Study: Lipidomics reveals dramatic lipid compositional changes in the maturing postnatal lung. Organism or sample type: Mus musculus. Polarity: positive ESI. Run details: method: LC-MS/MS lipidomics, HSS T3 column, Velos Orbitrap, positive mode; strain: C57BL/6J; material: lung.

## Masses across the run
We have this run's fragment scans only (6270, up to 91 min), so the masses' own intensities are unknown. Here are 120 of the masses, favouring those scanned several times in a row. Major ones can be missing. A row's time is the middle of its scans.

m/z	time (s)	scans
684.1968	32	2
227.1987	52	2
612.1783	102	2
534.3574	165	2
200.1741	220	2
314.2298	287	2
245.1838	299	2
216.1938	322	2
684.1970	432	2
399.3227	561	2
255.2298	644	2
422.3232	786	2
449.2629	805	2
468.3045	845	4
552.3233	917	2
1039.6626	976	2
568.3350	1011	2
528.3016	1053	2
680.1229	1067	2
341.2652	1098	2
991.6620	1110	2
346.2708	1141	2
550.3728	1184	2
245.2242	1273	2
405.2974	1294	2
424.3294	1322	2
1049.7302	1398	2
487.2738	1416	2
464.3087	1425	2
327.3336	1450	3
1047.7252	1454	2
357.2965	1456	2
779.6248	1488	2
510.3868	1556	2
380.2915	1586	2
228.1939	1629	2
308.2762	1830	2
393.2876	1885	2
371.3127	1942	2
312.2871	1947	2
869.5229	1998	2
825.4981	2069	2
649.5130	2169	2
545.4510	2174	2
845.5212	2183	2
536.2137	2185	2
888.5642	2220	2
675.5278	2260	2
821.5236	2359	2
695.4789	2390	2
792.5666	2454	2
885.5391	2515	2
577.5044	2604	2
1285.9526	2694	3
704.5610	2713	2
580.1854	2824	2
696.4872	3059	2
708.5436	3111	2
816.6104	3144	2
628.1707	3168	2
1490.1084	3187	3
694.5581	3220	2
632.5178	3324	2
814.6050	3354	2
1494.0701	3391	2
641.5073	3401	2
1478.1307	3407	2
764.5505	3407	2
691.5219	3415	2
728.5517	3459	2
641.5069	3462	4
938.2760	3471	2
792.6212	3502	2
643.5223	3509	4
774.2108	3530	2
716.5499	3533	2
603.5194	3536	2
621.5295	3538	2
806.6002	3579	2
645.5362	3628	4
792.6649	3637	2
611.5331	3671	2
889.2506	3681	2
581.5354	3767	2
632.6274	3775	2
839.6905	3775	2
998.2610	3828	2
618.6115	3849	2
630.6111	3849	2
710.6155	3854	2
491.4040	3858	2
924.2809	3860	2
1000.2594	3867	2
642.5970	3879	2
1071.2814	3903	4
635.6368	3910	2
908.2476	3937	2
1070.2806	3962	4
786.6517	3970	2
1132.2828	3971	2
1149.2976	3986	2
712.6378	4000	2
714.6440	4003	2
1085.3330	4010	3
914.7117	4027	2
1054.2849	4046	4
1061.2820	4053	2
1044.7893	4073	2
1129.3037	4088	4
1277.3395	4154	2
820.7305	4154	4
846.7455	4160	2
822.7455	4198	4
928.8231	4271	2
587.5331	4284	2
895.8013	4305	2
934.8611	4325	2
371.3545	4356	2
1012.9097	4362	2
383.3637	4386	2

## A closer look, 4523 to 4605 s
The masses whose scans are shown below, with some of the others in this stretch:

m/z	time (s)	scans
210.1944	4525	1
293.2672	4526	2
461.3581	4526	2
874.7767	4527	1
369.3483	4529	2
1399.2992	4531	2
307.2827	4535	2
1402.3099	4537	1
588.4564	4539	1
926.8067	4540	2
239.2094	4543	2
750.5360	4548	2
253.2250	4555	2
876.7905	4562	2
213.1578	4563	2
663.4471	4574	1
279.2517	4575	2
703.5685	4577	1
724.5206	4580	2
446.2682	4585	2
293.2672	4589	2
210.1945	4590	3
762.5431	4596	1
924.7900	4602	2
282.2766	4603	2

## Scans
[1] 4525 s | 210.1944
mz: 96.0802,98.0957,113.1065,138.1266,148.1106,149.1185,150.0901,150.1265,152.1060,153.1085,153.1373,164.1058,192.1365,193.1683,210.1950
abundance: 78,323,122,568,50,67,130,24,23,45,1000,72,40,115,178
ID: Likely formula C12H23N3 ([M+H]+, ion C12H24N3+). (p = 0.85).
Peak formulas, by exact mass:
96.0802 C6H10N+
98.0957 C6H12N+
113.1065 C6H13N2+ loss of C6H11N
138.1266 C9H16N+ loss of C3H8N2
153.1373 C9H17N2+ loss of C3H7N
193.1683 C12H21N2+ loss of NH3
210.1950 C12H24N3+ (precursor)

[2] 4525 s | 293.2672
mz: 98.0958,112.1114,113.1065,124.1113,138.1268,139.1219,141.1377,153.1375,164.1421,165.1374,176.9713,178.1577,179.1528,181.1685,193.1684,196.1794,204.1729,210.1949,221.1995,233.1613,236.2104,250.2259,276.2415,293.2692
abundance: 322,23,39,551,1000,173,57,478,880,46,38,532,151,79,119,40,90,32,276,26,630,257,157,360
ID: Likely formula C17H32N4 ([M+H]+, ion C17H33N4+). (p = 0.95).
Peak formulas, by exact mass:
98.0958 C6H12N+
124.1113 C8H14N+
138.1268 C9H16N+
139.1219 C8H15N2+
141.1377 C8H17N2+
153.1375 C9H17N2+
164.1421 C11H18N+
165.1374 C10H17N2+
178.1577 C12H20N+
179.1528 C11H19N2+
181.1685 C11H21N2+
193.1684 C12H21N2+
196.1794 C11H22N3+ loss of C6H11N
204.1729 C14H22N+ loss of C3H11N3
221.1995 C14H25N2+ loss of C3H8N2
236.2104 C14H26N3+ loss of C3H7N
250.2259 C15H28N3+ loss of C2H5N
276.2415 C17H30N3+ loss of NH3
293.2692 C17H33N4+ (precursor)

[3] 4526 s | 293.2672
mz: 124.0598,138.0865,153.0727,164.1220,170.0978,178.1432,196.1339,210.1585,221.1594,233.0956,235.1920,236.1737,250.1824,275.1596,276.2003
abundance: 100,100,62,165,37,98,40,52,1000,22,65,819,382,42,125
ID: The ion is C17H33N4+. This scan alone may not settle the call. Some main peaks are unassigned, so the spectrum may be mixed.

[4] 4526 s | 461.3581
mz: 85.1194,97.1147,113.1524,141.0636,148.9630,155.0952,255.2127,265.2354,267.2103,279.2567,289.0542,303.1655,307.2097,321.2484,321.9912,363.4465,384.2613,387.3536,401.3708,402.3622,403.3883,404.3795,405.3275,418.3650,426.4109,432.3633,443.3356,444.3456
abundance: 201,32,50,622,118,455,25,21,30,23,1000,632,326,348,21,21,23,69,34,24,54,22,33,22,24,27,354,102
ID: The ion is C29H49O4+. This scan alone may not settle the call. Some main peaks are unassigned, so the spectrum may be mixed.

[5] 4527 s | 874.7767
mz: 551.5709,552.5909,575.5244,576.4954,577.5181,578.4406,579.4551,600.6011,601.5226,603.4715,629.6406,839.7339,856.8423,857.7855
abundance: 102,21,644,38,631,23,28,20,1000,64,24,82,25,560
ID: Best ion formula, uncertain: C55H104NO6+. (p = 0.65).
Peak formulas, by exact mass:
551.5709 C37H75O2+
575.5244 C37H69NO3+•

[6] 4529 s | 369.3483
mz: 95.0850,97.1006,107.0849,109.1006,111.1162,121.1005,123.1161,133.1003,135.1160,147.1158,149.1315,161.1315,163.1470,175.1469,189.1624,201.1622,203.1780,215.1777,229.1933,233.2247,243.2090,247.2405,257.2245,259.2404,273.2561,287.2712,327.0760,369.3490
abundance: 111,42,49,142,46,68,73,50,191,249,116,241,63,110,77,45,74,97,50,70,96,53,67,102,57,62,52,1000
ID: The ion is C27H45+. (p = 1.00).
Peak formulas, by exact mass:
95.0850 C7H11+
97.1006 C7H13+
107.0849 C8H11+
109.1006 C8H13+
111.1162 C8H15+
121.1005 C9H13+
123.1161 C9H15+
133.1003 C10H13+
135.1160 C10H15+
147.1158 C11H15+
149.1315 C11H17+
161.1315 C12H17+
163.1470 C12H19+
175.1469 C13H19+
189.1624 C14H21+
201.1622 C15H21+
203.1780 C15H23+
215.1777 C16H23+
229.1933 C17H25+
233.2247 C17H29+
243.2090 C18H27+
247.2405 C18H31+
257.2245 C19H29+
259.2404 C19H31+
273.2561 C20H33+ loss of C7H12
287.2712 C21H35+ loss of C6H10
369.3490 C27H45+ (precursor)

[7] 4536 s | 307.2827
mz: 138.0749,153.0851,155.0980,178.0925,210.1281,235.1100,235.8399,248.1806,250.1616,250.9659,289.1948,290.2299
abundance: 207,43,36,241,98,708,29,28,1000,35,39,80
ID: The ion is C18H35N4+. This scan alone may not settle the call. Some main peaks are unassigned, so the spectrum may be mixed.

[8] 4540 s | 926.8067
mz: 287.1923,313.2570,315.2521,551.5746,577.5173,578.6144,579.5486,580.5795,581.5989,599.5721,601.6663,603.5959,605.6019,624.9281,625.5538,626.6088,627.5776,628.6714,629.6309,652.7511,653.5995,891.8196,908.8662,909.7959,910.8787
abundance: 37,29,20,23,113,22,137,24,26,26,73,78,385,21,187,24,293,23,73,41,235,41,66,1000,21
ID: Best ion formula, uncertain: C59H108NO6+.

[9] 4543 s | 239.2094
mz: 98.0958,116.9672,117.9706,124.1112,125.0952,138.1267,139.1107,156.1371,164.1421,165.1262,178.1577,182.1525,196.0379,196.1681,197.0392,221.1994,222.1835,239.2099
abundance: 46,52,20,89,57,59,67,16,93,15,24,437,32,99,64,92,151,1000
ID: The ion is C14H27N2O+. (p = 0.95).
Peak formulas, by exact mass:
98.0958 C6H12N+
124.1112 C8H14N+
125.0952 C8H13O+
138.1267 C9H16N+
139.1107 C9H15O+
164.1421 C11H18N+ loss of C3H9NO
178.1577 C12H20N+ loss of C2H7NO
182.1525 C11H20NO+ loss of C3H7N
196.1681 C12H22NO+ loss of C2H5N
221.1994 C14H25N2+ loss of H2O
222.1835 C14H24NO+ loss of NH3
239.2099 C14H27N2O+ (precursor)

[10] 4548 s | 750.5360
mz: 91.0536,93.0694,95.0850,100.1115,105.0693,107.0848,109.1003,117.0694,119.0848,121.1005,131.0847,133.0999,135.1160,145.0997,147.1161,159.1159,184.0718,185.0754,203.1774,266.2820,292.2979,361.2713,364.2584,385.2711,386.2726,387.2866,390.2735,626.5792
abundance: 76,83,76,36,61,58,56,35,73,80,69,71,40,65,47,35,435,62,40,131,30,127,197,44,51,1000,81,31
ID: The ion is C43H77NO7P+. (p = 1.00). Class: Glycerophospholipids.
Peak formulas, by exact mass:
91.0536 C7H7+
93.0694 C7H9+
95.0850 C7H11+
105.0693 C8H9+
107.0848 C8H11+
109.1003 C8H13+
119.0848 C9H11+
121.1005 C9H13+
131.0847 C10H11+
133.0999 C10H13+
135.1160 C10H15+
145.0997 C11H13+
147.1161 C11H15+
184.0718 C5H15NO4P+
203.1774 C15H23+
266.2820 C18H36N+
361.2713 C23H37O3+
364.2584 C18H39NO4P+
385.2711 C25H37O3+
387.2866 C25H39O3+
390.2735 C20H41NO4P+

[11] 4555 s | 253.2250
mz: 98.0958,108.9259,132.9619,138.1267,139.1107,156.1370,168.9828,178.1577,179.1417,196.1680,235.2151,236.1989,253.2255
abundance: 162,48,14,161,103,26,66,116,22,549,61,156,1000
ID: The ion is C15H29N2O+. (p = 0.99).
Peak formulas, by exact mass:
98.0958 C6H12N+
138.1267 C9H16N+
139.1107 C9H15O+
156.1370 C9H18NO+ loss of C6H11N
178.1577 C12H20N+ loss of C3H9NO
179.1417 C12H19O+ loss of C3H10N2
196.1680 C12H22NO+ loss of C3H7N
235.2151 C15H27N2+ loss of H2O
236.1989 C15H26NO+ loss of NH3
253.2255 C15H29N2O+ (precursor)

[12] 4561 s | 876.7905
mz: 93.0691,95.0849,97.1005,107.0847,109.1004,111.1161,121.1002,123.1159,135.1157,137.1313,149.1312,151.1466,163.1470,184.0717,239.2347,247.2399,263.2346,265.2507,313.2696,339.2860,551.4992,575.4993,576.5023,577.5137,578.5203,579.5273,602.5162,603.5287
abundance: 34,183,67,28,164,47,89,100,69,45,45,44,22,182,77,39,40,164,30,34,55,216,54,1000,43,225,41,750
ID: Lipid: TG 52:2 (C55H102O6, [M+NH4]+).
Peak formulas, by exact mass:
95.0849 C7H11+
97.1005 C7H13+
109.1004 C8H13+
111.1161 C8H15+
121.1002 C9H13+
123.1159 C9H15+
135.1157 C10H15+
137.1313 C10H17+
149.1312 C11H17+
151.1466 C11H19+
239.2347 C16H31O+
263.2346 C18H31O+
265.2507 C18H33O+
551.4992 C35H67O4+
575.4993 C37H67O4+
577.5137 C37H69O4+
603.5287 C39H71O4+

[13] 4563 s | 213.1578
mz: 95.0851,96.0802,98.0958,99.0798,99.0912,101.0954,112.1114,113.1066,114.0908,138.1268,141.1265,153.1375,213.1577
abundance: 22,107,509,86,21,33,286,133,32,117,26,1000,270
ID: The ion is C11H21N2O2+. (p = 0.99).
Peak formulas, by exact mass:
96.0802 C6H10N+
98.0958 C6H12N+
99.0798 C6H11O+
112.1114 C7H14N+
113.1066 C6H13N2+
138.1268 C9H16N+ loss of C2H5NO2
153.1375 C9H17N2+ loss of C2H4O2
213.1577 C11H21N2O2+ (precursor)

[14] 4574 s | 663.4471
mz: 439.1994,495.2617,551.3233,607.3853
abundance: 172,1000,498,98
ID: Putatively Tris(2,4-di-tert-butylphenyl)phosphate (C42H63O4P, [M+H]+): CC(C)(C)c1ccc(OP(=O)(Oc2ccc(C(C)(C)C)cc2C(C)(C)C)Oc2ccc(C(C)(C)C)cc2C(C)(C)C)c(C(C)(C)C)c1.
Peak formulas, by exact mass:
439.1994 C26H32O4P+
495.2617 C30H40O4P+
551.3233 C34H48O4P+
607.3853 C38H56O4P+ loss of C4H8

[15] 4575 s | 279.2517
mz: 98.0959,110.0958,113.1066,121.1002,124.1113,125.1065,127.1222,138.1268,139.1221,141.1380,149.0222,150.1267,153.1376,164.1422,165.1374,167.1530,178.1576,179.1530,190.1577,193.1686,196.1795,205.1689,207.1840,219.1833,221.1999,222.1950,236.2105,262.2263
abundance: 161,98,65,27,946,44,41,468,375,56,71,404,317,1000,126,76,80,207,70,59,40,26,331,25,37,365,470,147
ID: Likely formula C16H30N4 ([M+H]+, ion C16H31N4+). (p = 0.74).
Peak formulas, by exact mass:
98.0959 C6H12N+
110.0958 C7H12N+
113.1066 C6H13N2+
124.1113 C8H14N+
125.1065 C7H13N2+
127.1222 C7H15N2+
138.1268 C9H16N+
139.1221 C8H15N2+
141.1380 C8H17N2+
150.1267 C10H16N+
153.1376 C9H17N2+
164.1422 C11H18N+
165.1374 C10H17N2+
167.1530 C10H19N2+
178.1576 C12H20N+
179.1530 C11H19N2+
190.1577 C13H20N+ loss of C3H11N3
193.1686 C12H21N2+ loss of C4H10N2
207.1840 C13H23N2+ loss of C3H8N2
222.1950 C13H24N3+ loss of C3H7N
236.2105 C14H26N3+ loss of C2H5N
262.2263 C16H28N3+ loss of NH3

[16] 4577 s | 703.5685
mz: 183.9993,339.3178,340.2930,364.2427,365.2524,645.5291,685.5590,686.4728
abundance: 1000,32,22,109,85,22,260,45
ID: Best formula C39H79N2O6P as [M+H]+; not identified further.
Peak formulas, by exact mass:
183.9993 C3H7NO6P+
365.2524 C17H38N2O4P+
685.5590 C39H78N2O5P+ loss of H2O

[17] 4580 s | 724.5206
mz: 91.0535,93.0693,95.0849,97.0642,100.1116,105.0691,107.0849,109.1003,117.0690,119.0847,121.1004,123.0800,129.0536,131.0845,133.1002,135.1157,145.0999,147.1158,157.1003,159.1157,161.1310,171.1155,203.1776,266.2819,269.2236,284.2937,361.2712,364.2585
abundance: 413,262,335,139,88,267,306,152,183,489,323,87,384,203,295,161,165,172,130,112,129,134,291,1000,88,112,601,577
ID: The ion is C41H75NO7P+. (p = 1.00).
Peak formulas, by exact mass:
91.0535 C7H7+
93.0693 C7H9+
95.0849 C7H11+
97.0642 C6H9O+
100.1116 C6H14N+
105.0691 C8H9+
107.0849 C8H11+
109.1003 C8H13+
117.0690 C9H9+
119.0847 C9H11+
121.1004 C9H13+
123.0800 C8H11O+
129.0536 C6H9O3+
131.0845 C10H11+
133.1002 C10H13+
135.1157 C10H15+
145.0999 C11H13+
147.1158 C11H15+
157.1003 C12H13+
159.1157 C12H15+
161.1310 C12H17+
171.1155 C13H15+
203.1776 C15H23+
266.2819 C18H36N+
269.2236 C20H29+
284.2937 C18H38NO+
361.2712 C23H37O3+
364.2585 C18H39NO4P+

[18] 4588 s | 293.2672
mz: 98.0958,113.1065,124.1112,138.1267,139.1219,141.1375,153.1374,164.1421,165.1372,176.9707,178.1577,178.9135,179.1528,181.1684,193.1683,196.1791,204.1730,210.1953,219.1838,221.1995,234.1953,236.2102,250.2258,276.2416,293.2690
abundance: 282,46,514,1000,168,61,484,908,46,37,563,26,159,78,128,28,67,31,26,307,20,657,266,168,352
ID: Likely formula C17H32N4 ([M+H]+, ion C17H33N4+). (p = 0.95).
Peak formulas, by exact mass:
98.0958 C6H12N+
113.1065 C6H13N2+
124.1112 C8H14N+
138.1267 C9H16N+
139.1219 C8H15N2+
141.1375 C8H17N2+
153.1374 C9H17N2+
164.1421 C11H18N+
165.1372 C10H17N2+
178.1577 C12H20N+
179.1528 C11H19N2+
181.1684 C11H21N2+
193.1683 C12H21N2+
204.1730 C14H22N+ loss of C3H11N3
221.1995 C14H25N2+ loss of C3H8N2
236.2102 C14H26N3+ loss of C3H7N
250.2258 C15H28N3+ loss of C2H5N
276.2416 C17H30N3+ loss of NH3
293.2690 C17H33N4+ (precursor)

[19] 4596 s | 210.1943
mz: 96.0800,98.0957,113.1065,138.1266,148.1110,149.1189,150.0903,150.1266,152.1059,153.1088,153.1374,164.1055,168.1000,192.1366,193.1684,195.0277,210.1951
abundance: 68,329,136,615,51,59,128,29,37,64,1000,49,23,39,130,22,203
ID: Likely formula C12H23N3 ([M+H]+, ion C12H24N3+). (p = 0.85).
Peak formulas, by exact mass:
96.0800 C6H10N+
98.0957 C6H12N+
113.1065 C6H13N2+ loss of C6H11N
138.1266 C9H16N+ loss of C3H8N2
153.1374 C9H17N2+ loss of C3H7N
193.1684 C12H21N2+ loss of NH3
210.1951 C12H24N3+ (precursor)

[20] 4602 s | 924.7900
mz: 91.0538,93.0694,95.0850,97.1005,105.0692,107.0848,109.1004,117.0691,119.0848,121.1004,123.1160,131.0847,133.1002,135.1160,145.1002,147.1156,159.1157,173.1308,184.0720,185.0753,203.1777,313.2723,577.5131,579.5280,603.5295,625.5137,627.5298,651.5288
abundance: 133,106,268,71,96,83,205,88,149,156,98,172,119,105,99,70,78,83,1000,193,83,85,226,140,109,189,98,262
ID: [M+NH4]+ of TG 56:6, C59H102O6 (rule-based lipid annotation).
Peak formulas, by exact mass:
91.0538 C7H7+
93.0694 C7H9+
95.0850 C7H11+
97.1005 C7H13+
105.0692 C8H9+
107.0848 C8H11+
109.1004 C8H13+
117.0691 C9H9+
119.0848 C9H11+
121.1004 C9H13+
123.1160 C9H15+
131.0847 C10H11+
133.1002 C10H13+
135.1160 C10H15+
145.1002 C11H13+
147.1156 C11H15+
159.1157 C12H15+
173.1308 C13H17+
203.1777 C15H23+
313.2723 C19H37O3+
577.5131 C37H69O4+
603.5295 C39H71O4+
625.5137 C41H69O4+
627.5298 C41H71O4+
651.5288 C43H71O4+

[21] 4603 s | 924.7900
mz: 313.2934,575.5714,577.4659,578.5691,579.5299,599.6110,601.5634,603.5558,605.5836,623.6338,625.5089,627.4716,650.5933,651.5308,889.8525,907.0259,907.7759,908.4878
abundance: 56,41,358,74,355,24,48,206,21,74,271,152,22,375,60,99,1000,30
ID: Best ion formula, uncertain: C59H106NO6+. This scan alone may not settle the call.

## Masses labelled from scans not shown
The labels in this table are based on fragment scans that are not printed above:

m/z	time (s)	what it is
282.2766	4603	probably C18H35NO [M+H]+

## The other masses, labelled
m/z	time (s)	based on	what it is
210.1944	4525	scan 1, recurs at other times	probably C12H23N3 [M+H]+ (perhaps background, or a peak's tail)
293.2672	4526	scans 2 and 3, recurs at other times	probably C17H32N4 [M+H]+ (perhaps background, or a peak's tail)
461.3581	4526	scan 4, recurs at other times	probably C29H49O4+ (the spectrum may be mixed) (perhaps background, or a peak's tail)
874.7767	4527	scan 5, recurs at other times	tentatively C55H104NO6+ (perhaps background, or a peak's tail)
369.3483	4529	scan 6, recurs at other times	C27H45+ (perhaps background, or a peak's tail)
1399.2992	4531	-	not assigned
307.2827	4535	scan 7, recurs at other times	probably C18H35N4+ (the spectrum may be mixed) (perhaps background, or a peak's tail)
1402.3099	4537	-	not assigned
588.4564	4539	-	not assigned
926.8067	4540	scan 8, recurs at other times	tentatively C59H108NO6+ (perhaps background, or a peak's tail)
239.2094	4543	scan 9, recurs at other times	C14H27N2O+ (perhaps background, or a peak's tail)
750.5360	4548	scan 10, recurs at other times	C43H77NO7P+ (perhaps background, or a peak's tail)
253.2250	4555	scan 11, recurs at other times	C15H29N2O+ (perhaps background, or a peak's tail)
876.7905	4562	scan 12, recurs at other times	TG 52:2, C55H102O6 [M+NH4]+ (perhaps background, or a peak's tail)
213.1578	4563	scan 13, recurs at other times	C11H21N2O2+ (perhaps background, or a peak's tail)
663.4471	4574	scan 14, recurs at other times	putatively Tris(2,4-di-tert-butylphenyl)phosphate, C42H63O4P [M+H]+, usually a lab contaminant (perhaps background, or a peak's tail)
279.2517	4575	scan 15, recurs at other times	probably C16H30N4 [M+H]+ (perhaps background, or a peak's tail)
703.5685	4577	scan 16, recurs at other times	probably C39H79N2O6P [M+H]+ (perhaps background, or a peak's tail)
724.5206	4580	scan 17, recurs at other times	C41H75NO7P+ (perhaps background, or a peak's tail)
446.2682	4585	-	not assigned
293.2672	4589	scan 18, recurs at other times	probably C17H32N4 [M+H]+ (perhaps background, or a peak's tail)
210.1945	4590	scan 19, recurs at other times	probably C12H23N3 [M+H]+ (perhaps background, or a peak's tail)
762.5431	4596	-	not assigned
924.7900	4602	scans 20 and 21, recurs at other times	TG 56:6, C59H102O6 [M+NH4]+ (perhaps background, or a peak's tail)